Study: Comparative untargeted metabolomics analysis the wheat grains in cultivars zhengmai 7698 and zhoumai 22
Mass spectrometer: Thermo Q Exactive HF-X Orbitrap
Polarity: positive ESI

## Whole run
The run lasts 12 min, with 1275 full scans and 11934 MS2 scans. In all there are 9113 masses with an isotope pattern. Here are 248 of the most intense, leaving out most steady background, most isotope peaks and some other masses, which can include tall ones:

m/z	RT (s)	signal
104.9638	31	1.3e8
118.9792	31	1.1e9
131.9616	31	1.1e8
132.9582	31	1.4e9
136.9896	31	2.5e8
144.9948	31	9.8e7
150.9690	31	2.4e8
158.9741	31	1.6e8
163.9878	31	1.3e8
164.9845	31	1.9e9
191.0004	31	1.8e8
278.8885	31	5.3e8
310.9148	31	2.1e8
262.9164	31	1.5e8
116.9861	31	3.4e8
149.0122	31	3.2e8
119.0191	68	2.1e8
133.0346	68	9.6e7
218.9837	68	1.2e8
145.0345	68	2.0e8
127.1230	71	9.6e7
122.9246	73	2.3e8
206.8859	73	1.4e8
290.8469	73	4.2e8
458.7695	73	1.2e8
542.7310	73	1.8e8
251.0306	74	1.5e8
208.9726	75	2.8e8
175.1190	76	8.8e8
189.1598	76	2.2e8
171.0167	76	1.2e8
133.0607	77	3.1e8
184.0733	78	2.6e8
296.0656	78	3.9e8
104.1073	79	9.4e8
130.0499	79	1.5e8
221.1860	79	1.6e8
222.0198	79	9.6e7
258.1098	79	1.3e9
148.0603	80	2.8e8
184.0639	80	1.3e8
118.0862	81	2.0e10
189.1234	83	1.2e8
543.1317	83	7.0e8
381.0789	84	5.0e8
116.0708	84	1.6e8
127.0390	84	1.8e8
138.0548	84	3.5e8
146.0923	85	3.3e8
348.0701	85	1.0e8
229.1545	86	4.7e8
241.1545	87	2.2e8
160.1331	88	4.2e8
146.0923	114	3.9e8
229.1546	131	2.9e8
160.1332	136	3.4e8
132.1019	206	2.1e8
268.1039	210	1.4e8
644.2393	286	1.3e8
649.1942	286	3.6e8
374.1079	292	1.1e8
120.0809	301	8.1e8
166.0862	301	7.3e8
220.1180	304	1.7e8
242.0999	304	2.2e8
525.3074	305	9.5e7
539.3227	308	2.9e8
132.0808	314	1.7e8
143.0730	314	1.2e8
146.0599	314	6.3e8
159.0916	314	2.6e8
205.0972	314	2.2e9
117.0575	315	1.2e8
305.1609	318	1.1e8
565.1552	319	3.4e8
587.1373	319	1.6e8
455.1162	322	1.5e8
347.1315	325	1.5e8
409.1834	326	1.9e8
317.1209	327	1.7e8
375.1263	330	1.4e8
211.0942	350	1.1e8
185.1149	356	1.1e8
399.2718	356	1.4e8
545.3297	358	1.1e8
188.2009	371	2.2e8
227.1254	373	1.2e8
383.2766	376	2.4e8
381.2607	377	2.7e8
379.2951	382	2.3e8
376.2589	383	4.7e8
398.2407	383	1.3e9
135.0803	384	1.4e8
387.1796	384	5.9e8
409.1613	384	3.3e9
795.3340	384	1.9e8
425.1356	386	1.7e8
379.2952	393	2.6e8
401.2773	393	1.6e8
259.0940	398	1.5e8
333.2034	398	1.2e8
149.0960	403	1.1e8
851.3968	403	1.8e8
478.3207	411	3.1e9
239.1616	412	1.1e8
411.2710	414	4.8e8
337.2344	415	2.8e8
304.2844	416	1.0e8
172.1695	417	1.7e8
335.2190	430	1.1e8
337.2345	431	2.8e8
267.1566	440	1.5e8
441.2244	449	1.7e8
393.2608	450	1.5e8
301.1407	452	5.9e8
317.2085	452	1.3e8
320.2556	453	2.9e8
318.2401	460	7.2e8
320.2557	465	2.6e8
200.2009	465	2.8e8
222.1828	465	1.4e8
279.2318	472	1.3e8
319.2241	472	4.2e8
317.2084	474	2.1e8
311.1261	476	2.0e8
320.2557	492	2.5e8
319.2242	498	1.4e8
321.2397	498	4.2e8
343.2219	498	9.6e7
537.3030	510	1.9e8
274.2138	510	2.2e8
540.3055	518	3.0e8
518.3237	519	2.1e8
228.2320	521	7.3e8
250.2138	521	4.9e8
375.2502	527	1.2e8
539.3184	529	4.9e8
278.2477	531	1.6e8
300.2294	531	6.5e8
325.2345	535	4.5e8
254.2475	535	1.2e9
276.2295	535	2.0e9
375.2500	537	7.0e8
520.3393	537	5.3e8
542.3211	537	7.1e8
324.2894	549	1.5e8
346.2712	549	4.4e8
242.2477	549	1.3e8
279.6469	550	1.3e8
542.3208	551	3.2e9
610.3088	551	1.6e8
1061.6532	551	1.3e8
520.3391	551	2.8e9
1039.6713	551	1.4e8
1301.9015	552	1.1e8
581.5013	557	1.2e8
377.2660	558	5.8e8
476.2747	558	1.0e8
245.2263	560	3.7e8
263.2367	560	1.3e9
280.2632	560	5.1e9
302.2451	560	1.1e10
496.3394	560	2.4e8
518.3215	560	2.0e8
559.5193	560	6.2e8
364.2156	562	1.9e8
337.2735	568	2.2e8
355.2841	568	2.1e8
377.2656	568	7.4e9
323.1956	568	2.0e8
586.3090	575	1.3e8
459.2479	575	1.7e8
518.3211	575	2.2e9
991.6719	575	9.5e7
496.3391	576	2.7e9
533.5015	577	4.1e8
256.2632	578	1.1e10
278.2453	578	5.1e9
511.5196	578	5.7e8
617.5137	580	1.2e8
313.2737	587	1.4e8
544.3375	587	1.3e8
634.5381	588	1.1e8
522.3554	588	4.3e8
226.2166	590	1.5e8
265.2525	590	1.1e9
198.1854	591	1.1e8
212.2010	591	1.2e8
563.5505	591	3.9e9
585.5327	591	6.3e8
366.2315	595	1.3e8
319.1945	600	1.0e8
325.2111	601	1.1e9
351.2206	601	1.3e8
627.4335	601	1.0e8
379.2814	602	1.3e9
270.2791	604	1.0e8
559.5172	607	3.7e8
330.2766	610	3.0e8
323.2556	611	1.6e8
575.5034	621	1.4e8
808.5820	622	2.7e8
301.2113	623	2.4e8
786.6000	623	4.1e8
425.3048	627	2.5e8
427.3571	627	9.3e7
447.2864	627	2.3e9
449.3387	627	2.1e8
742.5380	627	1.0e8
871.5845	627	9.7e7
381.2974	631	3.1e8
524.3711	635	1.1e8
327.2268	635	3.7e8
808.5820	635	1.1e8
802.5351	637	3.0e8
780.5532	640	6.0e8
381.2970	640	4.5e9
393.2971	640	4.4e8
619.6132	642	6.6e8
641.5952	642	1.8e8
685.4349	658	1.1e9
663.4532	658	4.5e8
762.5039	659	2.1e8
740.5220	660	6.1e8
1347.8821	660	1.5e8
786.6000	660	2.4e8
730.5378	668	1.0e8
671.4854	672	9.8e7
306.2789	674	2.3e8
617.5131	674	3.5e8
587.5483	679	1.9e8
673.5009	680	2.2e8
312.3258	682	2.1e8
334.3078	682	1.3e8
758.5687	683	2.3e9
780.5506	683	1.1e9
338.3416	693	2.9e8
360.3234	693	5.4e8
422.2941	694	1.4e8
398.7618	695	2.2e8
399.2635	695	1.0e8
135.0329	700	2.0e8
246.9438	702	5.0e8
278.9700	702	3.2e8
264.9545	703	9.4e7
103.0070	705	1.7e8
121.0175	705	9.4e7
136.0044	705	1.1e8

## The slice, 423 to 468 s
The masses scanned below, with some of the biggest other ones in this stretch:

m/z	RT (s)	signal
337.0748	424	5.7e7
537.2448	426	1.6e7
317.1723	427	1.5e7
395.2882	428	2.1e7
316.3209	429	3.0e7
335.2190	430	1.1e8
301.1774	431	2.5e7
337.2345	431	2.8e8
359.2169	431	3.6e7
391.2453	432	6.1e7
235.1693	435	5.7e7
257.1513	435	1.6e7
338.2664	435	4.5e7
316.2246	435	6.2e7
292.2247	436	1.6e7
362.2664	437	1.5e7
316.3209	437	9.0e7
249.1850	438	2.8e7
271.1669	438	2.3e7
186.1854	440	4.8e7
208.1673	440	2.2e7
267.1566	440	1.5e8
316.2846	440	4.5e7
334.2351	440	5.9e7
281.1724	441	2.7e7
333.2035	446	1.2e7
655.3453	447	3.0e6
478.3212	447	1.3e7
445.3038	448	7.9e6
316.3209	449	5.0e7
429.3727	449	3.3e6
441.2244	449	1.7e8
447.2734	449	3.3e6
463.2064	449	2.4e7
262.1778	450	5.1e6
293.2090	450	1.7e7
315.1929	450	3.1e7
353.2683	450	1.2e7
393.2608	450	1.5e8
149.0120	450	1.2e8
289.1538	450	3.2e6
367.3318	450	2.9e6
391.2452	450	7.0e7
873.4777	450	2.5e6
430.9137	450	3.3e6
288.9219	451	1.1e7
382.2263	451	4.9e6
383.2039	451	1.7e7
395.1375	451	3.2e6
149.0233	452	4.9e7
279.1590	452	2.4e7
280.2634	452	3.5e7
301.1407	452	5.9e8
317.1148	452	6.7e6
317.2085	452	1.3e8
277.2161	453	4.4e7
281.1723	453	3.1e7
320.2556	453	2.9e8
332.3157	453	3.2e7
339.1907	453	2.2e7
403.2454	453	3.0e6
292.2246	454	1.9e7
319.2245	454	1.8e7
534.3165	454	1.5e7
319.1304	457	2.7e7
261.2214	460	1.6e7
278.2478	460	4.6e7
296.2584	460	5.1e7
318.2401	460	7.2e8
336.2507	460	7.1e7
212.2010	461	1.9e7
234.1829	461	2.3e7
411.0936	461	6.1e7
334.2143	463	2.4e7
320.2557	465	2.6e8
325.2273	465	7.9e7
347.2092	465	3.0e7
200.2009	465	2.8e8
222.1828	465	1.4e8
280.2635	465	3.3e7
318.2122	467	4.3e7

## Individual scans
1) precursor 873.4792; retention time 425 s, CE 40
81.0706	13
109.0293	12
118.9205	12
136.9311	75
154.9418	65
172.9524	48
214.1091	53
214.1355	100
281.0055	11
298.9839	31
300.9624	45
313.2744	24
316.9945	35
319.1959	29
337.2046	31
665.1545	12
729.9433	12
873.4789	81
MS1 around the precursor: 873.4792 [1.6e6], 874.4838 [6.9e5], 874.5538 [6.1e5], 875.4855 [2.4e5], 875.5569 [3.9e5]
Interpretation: Low-mass fragments fit 109.0293 C6H5O2+, 81.0706 C6H9+.

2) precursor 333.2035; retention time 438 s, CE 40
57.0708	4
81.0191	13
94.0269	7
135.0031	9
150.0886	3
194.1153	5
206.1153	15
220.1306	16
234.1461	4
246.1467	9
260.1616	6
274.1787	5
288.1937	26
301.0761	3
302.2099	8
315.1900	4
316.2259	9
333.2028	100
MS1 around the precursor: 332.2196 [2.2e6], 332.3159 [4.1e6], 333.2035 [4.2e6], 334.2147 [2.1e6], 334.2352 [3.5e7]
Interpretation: Unassigned.

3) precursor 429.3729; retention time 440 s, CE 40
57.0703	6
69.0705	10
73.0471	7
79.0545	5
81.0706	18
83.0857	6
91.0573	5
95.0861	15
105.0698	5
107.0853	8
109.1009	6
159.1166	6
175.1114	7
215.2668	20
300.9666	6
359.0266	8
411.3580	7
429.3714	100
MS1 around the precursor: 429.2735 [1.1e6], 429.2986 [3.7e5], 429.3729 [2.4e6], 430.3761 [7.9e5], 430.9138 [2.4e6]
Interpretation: C29H49O2+; most likely C29H48O2 as [M+H]+. No structure assigned.
Structure candidates for C29H48O2 [M+H]+, most likely first: 0.46 CCC(CCC(C)C1CCC2C3C(=O)C=C4CC(O)CCC4(C)C3CCC12C)C(C)C | 0.08 Stigmastane-3,6-dione, CCC(CCC(C)C1CCC2C3CC(=O)C4CC(=O)CCC4(C)C3CCC12C)C(C)C | 0.04 CCC(CCC(C)C1CCC2C3C(C=O)=C4CC(O)CCC4(C)C3CCC12C)C(C)C | 0.03 CCC(CCC(C)C1CCC2C3C(=O)C(=O)C4CCCCC4(C)C3CCC12C)C(C)C | 0.39 not listed
Peaks: 57.0703 = C4H9+ | 69.0705 = C5H9+ | 79.0545 = C6H7+ | 81.0706 = C6H9+ | 83.0857 = C6H11+ | 95.0861 = C7H11+ | 105.0698 = C8H9+ | 107.0853 = C8H11+ | 109.1009 = C8H13+ | 159.1166 = C12H15+ | 175.1114 = C12H15O+ | 429.3714 = precursor

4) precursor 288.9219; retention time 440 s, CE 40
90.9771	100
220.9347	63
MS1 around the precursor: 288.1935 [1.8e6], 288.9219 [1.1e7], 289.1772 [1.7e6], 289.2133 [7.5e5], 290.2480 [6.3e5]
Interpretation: Likely inorganic or metal-containing ion.

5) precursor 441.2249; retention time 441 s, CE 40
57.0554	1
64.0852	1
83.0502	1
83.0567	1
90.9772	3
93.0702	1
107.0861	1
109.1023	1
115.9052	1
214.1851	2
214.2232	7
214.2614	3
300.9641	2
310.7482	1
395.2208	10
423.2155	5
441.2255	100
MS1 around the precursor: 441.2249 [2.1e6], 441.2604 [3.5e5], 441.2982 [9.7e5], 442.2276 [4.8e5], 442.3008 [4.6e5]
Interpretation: Tentative composition C24H34NaO6+.

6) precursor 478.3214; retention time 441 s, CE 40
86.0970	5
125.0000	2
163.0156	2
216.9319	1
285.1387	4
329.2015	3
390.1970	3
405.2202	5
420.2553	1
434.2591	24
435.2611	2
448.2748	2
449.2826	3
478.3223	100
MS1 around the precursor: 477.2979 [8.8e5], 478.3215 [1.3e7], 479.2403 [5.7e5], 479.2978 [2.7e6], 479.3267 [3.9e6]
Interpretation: [M+H]+ of C33H39N3; best candidate, uncertain: CCN=C1C=CC(=C(c2ccc(N(CC)CC)cc2)c2ccc(N(CC)CC)cc2)c2ccccc21.
Structure candidates, most likely first: 0.51 CCN=C1C=CC(=C(c2ccc(N(CC)CC)cc2)c2ccc(N(CC)CC)cc2)c2ccccc21 as [M+H]+ | 0.08 cascade blue, CCNc1cc(C(=C2C=CC(=[N+](CC)CC)C=C2)c2ccc(N(CC)CC)cc2)cc2ccccc12 as [M]+ | 0.06 CCN=C1C=C(c2ccc(N(CC)CC)cc2)C(=Cc2ccc(N(CC)CC)cc2)c2ccccc21 as [M+H]+ | 0.35 not listed
Peaks: 86.0970 = C5H12N+ | 285.1387 = C20H17N2+ (C13H23N lost) | 329.2015 = C23H25N2+ (C10H15N lost) | 434.2591 = C30H32N3+ (C3H8 lost) | 448.2748 = C31H34N3+ (C2H6 lost) | 449.2826 = C31H35N3+• | 478.3223 = precursor

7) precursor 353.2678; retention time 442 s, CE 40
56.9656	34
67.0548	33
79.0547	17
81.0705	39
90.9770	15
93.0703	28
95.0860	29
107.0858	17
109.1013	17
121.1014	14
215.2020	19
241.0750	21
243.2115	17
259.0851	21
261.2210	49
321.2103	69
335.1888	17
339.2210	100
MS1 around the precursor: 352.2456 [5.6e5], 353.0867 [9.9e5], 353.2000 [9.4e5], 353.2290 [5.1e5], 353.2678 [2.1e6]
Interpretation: Tentative composition C21H37O4+. The spectrum may be mixed.
Peaks: 67.0548 = C5H7+ | 79.0547 = C6H7+ | 81.0705 = C6H9+ | 93.0703 = C7H9+ | 95.0860 = C7H11+ | 107.0858 = C8H11+ | 109.1013 = C8H13+ | 121.1014 = C9H13+ | 215.2020 = C13H27O2+ (C8H10O2 lost) | 243.2115 = C18H27+ | 261.2210 = C18H29O+ (C3H8O3 lost)

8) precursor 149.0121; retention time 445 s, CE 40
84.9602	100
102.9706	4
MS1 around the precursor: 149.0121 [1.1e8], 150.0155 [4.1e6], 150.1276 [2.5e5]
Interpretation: Probably not a sample metabolite as such: calcium adduct ion, CaC3H9O4+.

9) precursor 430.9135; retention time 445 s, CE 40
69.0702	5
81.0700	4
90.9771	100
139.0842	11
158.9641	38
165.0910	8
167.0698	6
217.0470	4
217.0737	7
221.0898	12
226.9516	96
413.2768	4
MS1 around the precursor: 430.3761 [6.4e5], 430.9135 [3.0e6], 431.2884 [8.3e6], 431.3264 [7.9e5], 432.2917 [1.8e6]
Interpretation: Likely salt cluster ion. The spectrum may be mixed.

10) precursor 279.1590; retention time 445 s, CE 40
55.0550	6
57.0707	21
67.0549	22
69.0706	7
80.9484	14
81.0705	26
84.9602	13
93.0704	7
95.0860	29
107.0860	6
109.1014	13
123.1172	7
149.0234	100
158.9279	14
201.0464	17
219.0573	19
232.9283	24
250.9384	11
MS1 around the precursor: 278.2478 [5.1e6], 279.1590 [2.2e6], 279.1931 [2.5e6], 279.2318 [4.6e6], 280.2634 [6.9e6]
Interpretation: Tentatively Dibutyl phthalate, CCCCOC(=O)c1ccccc1C(=O)OCCCC or a related isomer (C16H22O4, [M+H]+). Likely class: Benzene and substituted derivatives. The spectrum may be mixed.
Peaks: 55.0550 = C4H7+ | 57.0707 = C4H9+ | 67.0549 = C5H7+ | 69.0706 = C5H9+ | 81.0705 = C6H9+ (C10H14O4 lost) | 93.0704 = C7H9+ (C9H14O4 lost) | 95.0860 = C7H11+ (C9H12O4 lost) | 107.0860 = C8H11+ (C8H12O4 lost) | 109.1014 = C8H13+ (C8H10O4 lost) | 123.1172 = C9H15+ (C7H8O4 lost) | 149.0234 = C8H5O3+ (C8H18O lost)

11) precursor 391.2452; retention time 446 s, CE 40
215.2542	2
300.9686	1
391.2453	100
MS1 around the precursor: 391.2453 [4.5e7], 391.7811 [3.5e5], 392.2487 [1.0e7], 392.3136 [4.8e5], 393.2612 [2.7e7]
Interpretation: Tentative composition C21H36NaO5+. A better scan would help confirm this.

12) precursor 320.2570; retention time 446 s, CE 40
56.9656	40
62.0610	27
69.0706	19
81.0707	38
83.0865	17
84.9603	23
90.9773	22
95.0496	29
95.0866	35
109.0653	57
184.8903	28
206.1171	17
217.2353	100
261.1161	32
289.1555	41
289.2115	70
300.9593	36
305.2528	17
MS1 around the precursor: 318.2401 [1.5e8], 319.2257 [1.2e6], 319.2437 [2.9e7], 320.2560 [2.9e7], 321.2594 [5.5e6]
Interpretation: Low-mass fragments fit 109.0653 C7H9O+, 95.0496 C6H7O+, 81.0707 C6H9+, 69.0706 C5H9+.

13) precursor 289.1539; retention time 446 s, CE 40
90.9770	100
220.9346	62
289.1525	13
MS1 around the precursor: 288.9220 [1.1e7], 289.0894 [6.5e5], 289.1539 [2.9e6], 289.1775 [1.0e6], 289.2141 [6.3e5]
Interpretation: Tentative composition C12H27NaO4P+. Some main peaks are unassigned, so the spectrum may be mixed. The spectrum may be mixed.

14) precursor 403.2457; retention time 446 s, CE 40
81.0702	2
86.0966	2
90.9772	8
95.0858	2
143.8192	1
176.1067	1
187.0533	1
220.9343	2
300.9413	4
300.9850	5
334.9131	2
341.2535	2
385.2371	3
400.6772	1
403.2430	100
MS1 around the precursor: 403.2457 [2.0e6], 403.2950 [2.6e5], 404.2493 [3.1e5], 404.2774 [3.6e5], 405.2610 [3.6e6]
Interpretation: Mass differences fit H2O to 385.2371. Low-mass fragments fit 95.0858 C7H11+, 86.0966 C5H12N+, 81.0702 C6H9+. Often a marker: 86.0966 (leucine or isoleucine immonium); isomers are possible.

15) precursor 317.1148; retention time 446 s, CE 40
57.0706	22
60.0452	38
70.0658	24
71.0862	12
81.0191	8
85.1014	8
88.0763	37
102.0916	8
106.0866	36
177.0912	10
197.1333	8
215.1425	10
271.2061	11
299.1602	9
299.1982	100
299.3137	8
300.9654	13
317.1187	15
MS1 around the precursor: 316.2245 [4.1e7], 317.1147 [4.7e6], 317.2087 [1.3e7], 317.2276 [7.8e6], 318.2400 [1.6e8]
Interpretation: Appears at about the same time as scan 10, and the two masses fit one molecule, C16H22O4, as [M+H]+ there and [M+K]+ here. Without that clue: Low-mass fragments fit 106.0866 C4H12NO2+, 102.0916 C5H12NO+, 88.0763 C4H10NO+, 85.1014 C6H13+, 71.0862 C5H11+, 70.0658 C4H8N+, 60.0452 C2H6NO+, 57.0706 C4H9+. Often a marker: 70.0658 (proline immonium); isomers are possible. The spectrum may be mixed.

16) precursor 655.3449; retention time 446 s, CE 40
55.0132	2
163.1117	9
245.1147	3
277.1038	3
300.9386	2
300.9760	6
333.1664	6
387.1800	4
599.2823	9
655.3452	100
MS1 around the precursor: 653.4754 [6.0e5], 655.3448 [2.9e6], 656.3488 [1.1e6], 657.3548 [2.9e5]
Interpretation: Tentative composition C35H52NaO10+.
Peaks: 163.1117 = C11H15O+ | 245.1147 = C13H18NaO3+ | 599.2823 = C31H44NaO10+ (C4H8 lost) | 655.3452 = precursor

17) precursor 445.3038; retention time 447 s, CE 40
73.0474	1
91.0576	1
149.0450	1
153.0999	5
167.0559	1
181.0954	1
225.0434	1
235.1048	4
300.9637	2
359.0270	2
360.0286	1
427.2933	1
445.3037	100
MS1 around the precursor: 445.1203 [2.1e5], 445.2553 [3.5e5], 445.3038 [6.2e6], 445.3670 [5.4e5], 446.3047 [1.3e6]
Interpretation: Mass differences fit H2O to 427.2933. Low-mass fragments fit 149.0450 C5H9O5+.

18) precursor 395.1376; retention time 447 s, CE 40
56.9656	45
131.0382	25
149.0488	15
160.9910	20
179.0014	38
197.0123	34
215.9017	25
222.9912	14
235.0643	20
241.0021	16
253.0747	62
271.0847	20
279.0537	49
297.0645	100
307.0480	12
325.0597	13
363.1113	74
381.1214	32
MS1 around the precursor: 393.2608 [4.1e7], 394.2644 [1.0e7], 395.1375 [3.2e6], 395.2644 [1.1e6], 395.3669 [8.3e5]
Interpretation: Probably not a sample metabolite as such: calcium adduct ion, CaC18H27O7+.

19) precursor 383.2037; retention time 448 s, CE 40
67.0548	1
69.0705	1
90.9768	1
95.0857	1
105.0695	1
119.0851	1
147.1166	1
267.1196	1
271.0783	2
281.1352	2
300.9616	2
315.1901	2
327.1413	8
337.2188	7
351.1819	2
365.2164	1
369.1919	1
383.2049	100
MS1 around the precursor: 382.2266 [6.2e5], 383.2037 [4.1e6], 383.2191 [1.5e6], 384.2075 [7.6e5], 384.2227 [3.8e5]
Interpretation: Tentatively Tributyl citrate, CCCCOC(=O)CC(O)(CC(=O)OCCCC)C(=O)OCCCC or a related isomer (C18H32O7, [M+Na]+).

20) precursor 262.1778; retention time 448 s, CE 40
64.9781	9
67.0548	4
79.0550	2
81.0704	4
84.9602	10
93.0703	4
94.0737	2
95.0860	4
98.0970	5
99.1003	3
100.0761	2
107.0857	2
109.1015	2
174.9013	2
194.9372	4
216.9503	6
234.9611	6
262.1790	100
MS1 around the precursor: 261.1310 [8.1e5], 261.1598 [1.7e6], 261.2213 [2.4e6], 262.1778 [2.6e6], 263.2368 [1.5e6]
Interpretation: Low-mass fragments fit 109.1015 C8H13+, 107.0857 C8H11+, 100.0761 C5H10NO+, 98.0970 C6H12N+, 95.0860 C7H11+, 93.0703 C7H9+, 81.0704 C6H9+, 79.0550 C6H7+, 67.0548 C5H7+.

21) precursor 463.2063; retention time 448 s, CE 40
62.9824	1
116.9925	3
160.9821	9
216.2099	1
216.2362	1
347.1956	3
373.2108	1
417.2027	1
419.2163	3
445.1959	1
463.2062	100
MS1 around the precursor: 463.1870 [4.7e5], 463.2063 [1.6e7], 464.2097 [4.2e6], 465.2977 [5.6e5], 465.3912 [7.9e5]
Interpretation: Mass differences fit H2O to 445.1959, CH2O2 to 417.2027.

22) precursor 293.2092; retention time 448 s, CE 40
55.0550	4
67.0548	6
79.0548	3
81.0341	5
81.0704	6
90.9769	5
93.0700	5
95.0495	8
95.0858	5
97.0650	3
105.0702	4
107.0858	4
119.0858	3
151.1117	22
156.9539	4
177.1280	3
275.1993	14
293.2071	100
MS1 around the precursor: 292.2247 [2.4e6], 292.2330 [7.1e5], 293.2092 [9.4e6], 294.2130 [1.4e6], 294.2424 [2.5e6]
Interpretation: Mass differences fit H2O to 275.1993. Low-mass fragments fit 97.0650 C6H9O+, 95.0858 C7H11+, 93.0700 C7H9+, 81.0704 C6H9+, 81.0341 C5H5O+, 79.0548 C6H7+, 67.0548 C5H7+, 55.0550 C4H7+.

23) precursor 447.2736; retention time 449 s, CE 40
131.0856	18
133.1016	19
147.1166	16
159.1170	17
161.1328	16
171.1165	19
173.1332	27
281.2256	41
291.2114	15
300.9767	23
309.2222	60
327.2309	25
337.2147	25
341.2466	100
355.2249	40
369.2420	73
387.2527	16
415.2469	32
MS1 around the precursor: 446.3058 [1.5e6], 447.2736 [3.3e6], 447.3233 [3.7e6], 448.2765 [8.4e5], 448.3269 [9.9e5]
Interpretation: Low-mass fragments fit 173.1332 C13H17+, 161.1328 C12H17+, 159.1170 C12H15+, 147.1166 C11H15+, 133.1016 C10H13+, 131.0856 C10H11+. The spectrum may be mixed.

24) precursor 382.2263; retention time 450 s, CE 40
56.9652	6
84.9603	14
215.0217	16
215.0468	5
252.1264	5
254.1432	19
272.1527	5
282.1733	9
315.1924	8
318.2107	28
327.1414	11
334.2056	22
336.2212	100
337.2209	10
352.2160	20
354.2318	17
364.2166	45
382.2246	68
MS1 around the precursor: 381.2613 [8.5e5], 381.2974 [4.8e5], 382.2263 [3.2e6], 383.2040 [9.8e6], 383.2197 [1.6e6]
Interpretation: Probably not a sample metabolite as such: calcium adduct ion, CaC16H39N2O3Cl+.

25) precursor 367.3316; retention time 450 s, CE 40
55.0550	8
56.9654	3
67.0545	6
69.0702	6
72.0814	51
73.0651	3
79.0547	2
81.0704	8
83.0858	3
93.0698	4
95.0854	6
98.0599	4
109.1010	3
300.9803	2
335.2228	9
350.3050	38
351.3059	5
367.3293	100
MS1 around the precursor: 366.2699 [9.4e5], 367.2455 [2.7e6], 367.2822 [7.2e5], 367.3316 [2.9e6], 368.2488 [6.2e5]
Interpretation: Mass differences fit NH3 to 350.3050. Formula candidates: C22H43N2O2+ 0.97. If right, neutral C22H42N2O2, [M+H]+. If C22H43N2O2+: fragment formulas: 350.3050 C22H40NO2+, 109.1010 C8H13+, 98.0599 C5H8NO+, 95.0854 C7H11+, 93.0698 C7H9+, 83.0858 C6H11+, 81.0704 C6H9+, 79.0547 C6H7+, 73.0651 C4H9O+, 72.0814 C4H10N+, 69.0702 C5H9+, 67.0545 C5H7+, 55.0550 C4H7+. The spectrum may be mixed.

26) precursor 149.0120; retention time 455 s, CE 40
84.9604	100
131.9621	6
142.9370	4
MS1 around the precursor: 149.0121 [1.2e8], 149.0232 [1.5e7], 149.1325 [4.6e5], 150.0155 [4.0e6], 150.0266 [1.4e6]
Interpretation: Probably not a sample metabolite as such: calcium adduct ion, CaC3H9O4+. A better scan would help confirm this.

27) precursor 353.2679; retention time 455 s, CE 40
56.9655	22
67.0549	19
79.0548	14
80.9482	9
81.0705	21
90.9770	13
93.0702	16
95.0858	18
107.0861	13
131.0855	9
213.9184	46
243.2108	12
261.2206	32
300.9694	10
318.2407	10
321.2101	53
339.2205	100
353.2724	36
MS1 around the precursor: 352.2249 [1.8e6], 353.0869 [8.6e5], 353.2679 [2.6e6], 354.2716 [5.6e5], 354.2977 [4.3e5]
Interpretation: Tentative composition C21H37O4+.

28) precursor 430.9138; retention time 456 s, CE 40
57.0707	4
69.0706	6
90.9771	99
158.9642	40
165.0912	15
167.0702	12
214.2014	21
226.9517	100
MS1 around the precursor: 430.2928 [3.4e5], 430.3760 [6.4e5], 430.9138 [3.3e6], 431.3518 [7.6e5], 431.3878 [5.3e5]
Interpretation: Likely salt cluster ion.

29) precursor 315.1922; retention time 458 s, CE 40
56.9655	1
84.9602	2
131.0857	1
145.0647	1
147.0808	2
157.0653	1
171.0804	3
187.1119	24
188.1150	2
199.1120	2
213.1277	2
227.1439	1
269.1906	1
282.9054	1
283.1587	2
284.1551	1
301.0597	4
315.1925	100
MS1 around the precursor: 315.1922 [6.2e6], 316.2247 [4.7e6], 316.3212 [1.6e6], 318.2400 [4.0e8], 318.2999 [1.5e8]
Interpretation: Low-mass fragments fit 131.0857 C10H11+.

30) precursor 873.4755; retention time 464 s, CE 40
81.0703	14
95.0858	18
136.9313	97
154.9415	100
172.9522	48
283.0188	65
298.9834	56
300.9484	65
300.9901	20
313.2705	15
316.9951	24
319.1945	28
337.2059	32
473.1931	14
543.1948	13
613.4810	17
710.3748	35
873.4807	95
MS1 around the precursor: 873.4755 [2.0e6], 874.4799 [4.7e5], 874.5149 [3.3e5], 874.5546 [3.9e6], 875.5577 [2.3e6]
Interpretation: Low-mass fragments fit 95.0858 C7H11+, 81.0703 C6H9+.

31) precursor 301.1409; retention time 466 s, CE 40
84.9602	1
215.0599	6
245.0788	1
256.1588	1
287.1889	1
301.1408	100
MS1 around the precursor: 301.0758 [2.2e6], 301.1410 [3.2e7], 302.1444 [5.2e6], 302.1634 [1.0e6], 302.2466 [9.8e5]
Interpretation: This mass peaks at the same time as that of scan 10, and together they fit one molecule, C16H22O4, as [M+H]+ there and [M+Na]+ here. So this ion is probably C16H22NaO4+.

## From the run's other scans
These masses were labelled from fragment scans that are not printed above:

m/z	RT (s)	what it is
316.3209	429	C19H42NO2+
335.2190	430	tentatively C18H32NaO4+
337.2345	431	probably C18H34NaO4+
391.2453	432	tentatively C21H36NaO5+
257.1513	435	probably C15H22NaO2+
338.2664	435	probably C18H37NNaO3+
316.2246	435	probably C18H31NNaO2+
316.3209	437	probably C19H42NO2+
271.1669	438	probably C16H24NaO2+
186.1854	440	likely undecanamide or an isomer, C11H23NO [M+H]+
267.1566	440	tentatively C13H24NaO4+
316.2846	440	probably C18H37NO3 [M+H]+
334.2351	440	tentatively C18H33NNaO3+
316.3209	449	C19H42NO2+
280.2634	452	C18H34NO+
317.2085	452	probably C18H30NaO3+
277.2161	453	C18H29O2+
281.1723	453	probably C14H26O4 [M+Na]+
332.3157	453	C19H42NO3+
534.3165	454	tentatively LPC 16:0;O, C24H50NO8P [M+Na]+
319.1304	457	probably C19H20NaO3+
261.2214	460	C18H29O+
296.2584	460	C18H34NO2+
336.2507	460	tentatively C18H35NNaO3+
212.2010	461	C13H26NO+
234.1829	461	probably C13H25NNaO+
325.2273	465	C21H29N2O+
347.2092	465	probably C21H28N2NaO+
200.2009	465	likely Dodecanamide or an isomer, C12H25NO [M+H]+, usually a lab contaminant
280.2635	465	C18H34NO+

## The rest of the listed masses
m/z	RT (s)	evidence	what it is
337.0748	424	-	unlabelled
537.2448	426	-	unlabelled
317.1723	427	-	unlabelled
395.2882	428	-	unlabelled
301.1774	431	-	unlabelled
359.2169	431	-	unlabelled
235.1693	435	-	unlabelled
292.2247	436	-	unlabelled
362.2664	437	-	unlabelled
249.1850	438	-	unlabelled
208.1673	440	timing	probably [M+Na]+ of the molecule that gives 186.1854 (likely undecanamide or an isomer)
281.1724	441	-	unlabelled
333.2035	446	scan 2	unlabelled
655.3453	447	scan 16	tentatively C35H52NaO10+
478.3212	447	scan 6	tentatively CCN=C1C=CC(=C(c2ccc(N(CC)CC)cc2)c2ccc(N(CC)CC)cc2)c2ccccc21, C33H39N3 [M+H]+, usually a lab contaminant
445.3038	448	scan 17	unlabelled
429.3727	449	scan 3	probably C29H48O2 [M+H]+
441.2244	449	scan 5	tentatively C24H34NaO6+
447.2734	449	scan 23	unlabelled
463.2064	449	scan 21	unlabelled
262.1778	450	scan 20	unlabelled
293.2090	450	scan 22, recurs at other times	unlabelled (perhaps background, or a peak's tail)
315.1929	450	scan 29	unlabelled
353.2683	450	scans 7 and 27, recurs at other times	tentatively C21H37O4+ (the spectrum may be mixed) (perhaps background, or a peak's tail)
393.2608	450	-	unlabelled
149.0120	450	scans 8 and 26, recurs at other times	probably a calcium adduct ion (perhaps background, or a peak's tail)
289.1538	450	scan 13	tentatively C12H27NaO4P+ (the spectrum may be mixed)
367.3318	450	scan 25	unlabelled
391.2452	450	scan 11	tentatively C21H36NaO5+
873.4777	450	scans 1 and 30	unlabelled
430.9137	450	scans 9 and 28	probably a salt cluster ion
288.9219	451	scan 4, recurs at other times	probably an inorganic or metal-containing ion (perhaps background, or a peak's tail)
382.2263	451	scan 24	probably a calcium adduct ion
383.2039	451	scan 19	tentatively Tributyl citrate or an isomer, C18H32O7 [M+Na]+, usually a lab contaminant
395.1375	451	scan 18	probably a calcium adduct ion
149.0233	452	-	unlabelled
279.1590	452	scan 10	tentatively Dibutyl phthalate or an isomer, C16H22O4 [M+H]+ (the spectrum may be mixed), usually a lab contaminant
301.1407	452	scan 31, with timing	probably [M+Na]+ of the molecule that gives 279.1590 (tentatively Dibutyl phthalate or an isomer), usually a lab contaminant
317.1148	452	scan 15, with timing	probably [M+K]+ of the molecule that gives 279.1590 (tentatively Dibutyl phthalate or an isomer), usually a lab contaminant
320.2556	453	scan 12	unlabelled
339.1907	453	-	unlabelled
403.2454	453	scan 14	unlabelled
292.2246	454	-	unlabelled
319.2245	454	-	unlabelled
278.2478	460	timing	probably [M+H-H2O]+ of the molecule that gives 296.2584 (C18H33NO2)
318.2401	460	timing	probably [M+Na]+ of the molecule that gives 296.2584 (C18H33NO2)
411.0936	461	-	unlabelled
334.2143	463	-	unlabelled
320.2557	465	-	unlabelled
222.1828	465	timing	probably [M+Na]+ of the molecule that gives 200.2009 (likely Dodecanamide or an isomer), usually a lab contaminant
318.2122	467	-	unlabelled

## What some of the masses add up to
- At 440 s, 2 masses probably come from one molecule, likely undecanamide or an isomer (C11H23NO): 186.1854 [M+H]+ and 208.1673 [M+Na]+.
- At 452 s, 3 masses probably come from one molecule, tentatively Dibutyl phthalate or an isomer (C16H22O4), usually a lab contaminant: 279.1590 [M+H]+, 301.1407 [M+Na]+ and 317.1148 [M+K]+.
- At 460 s, 3 masses probably come from one molecule, C18H33NO2: 296.2584 [M+H]+, 318.2401 [M+Na]+ and 278.2478 [M+H-H2O]+.
- At 465 s, 2 masses probably come from one molecule, likely Dodecanamide or an isomer (C12H25NO), usually a lab contaminant: 200.2009 [M+H]+ and 222.1828 [M+Na]+.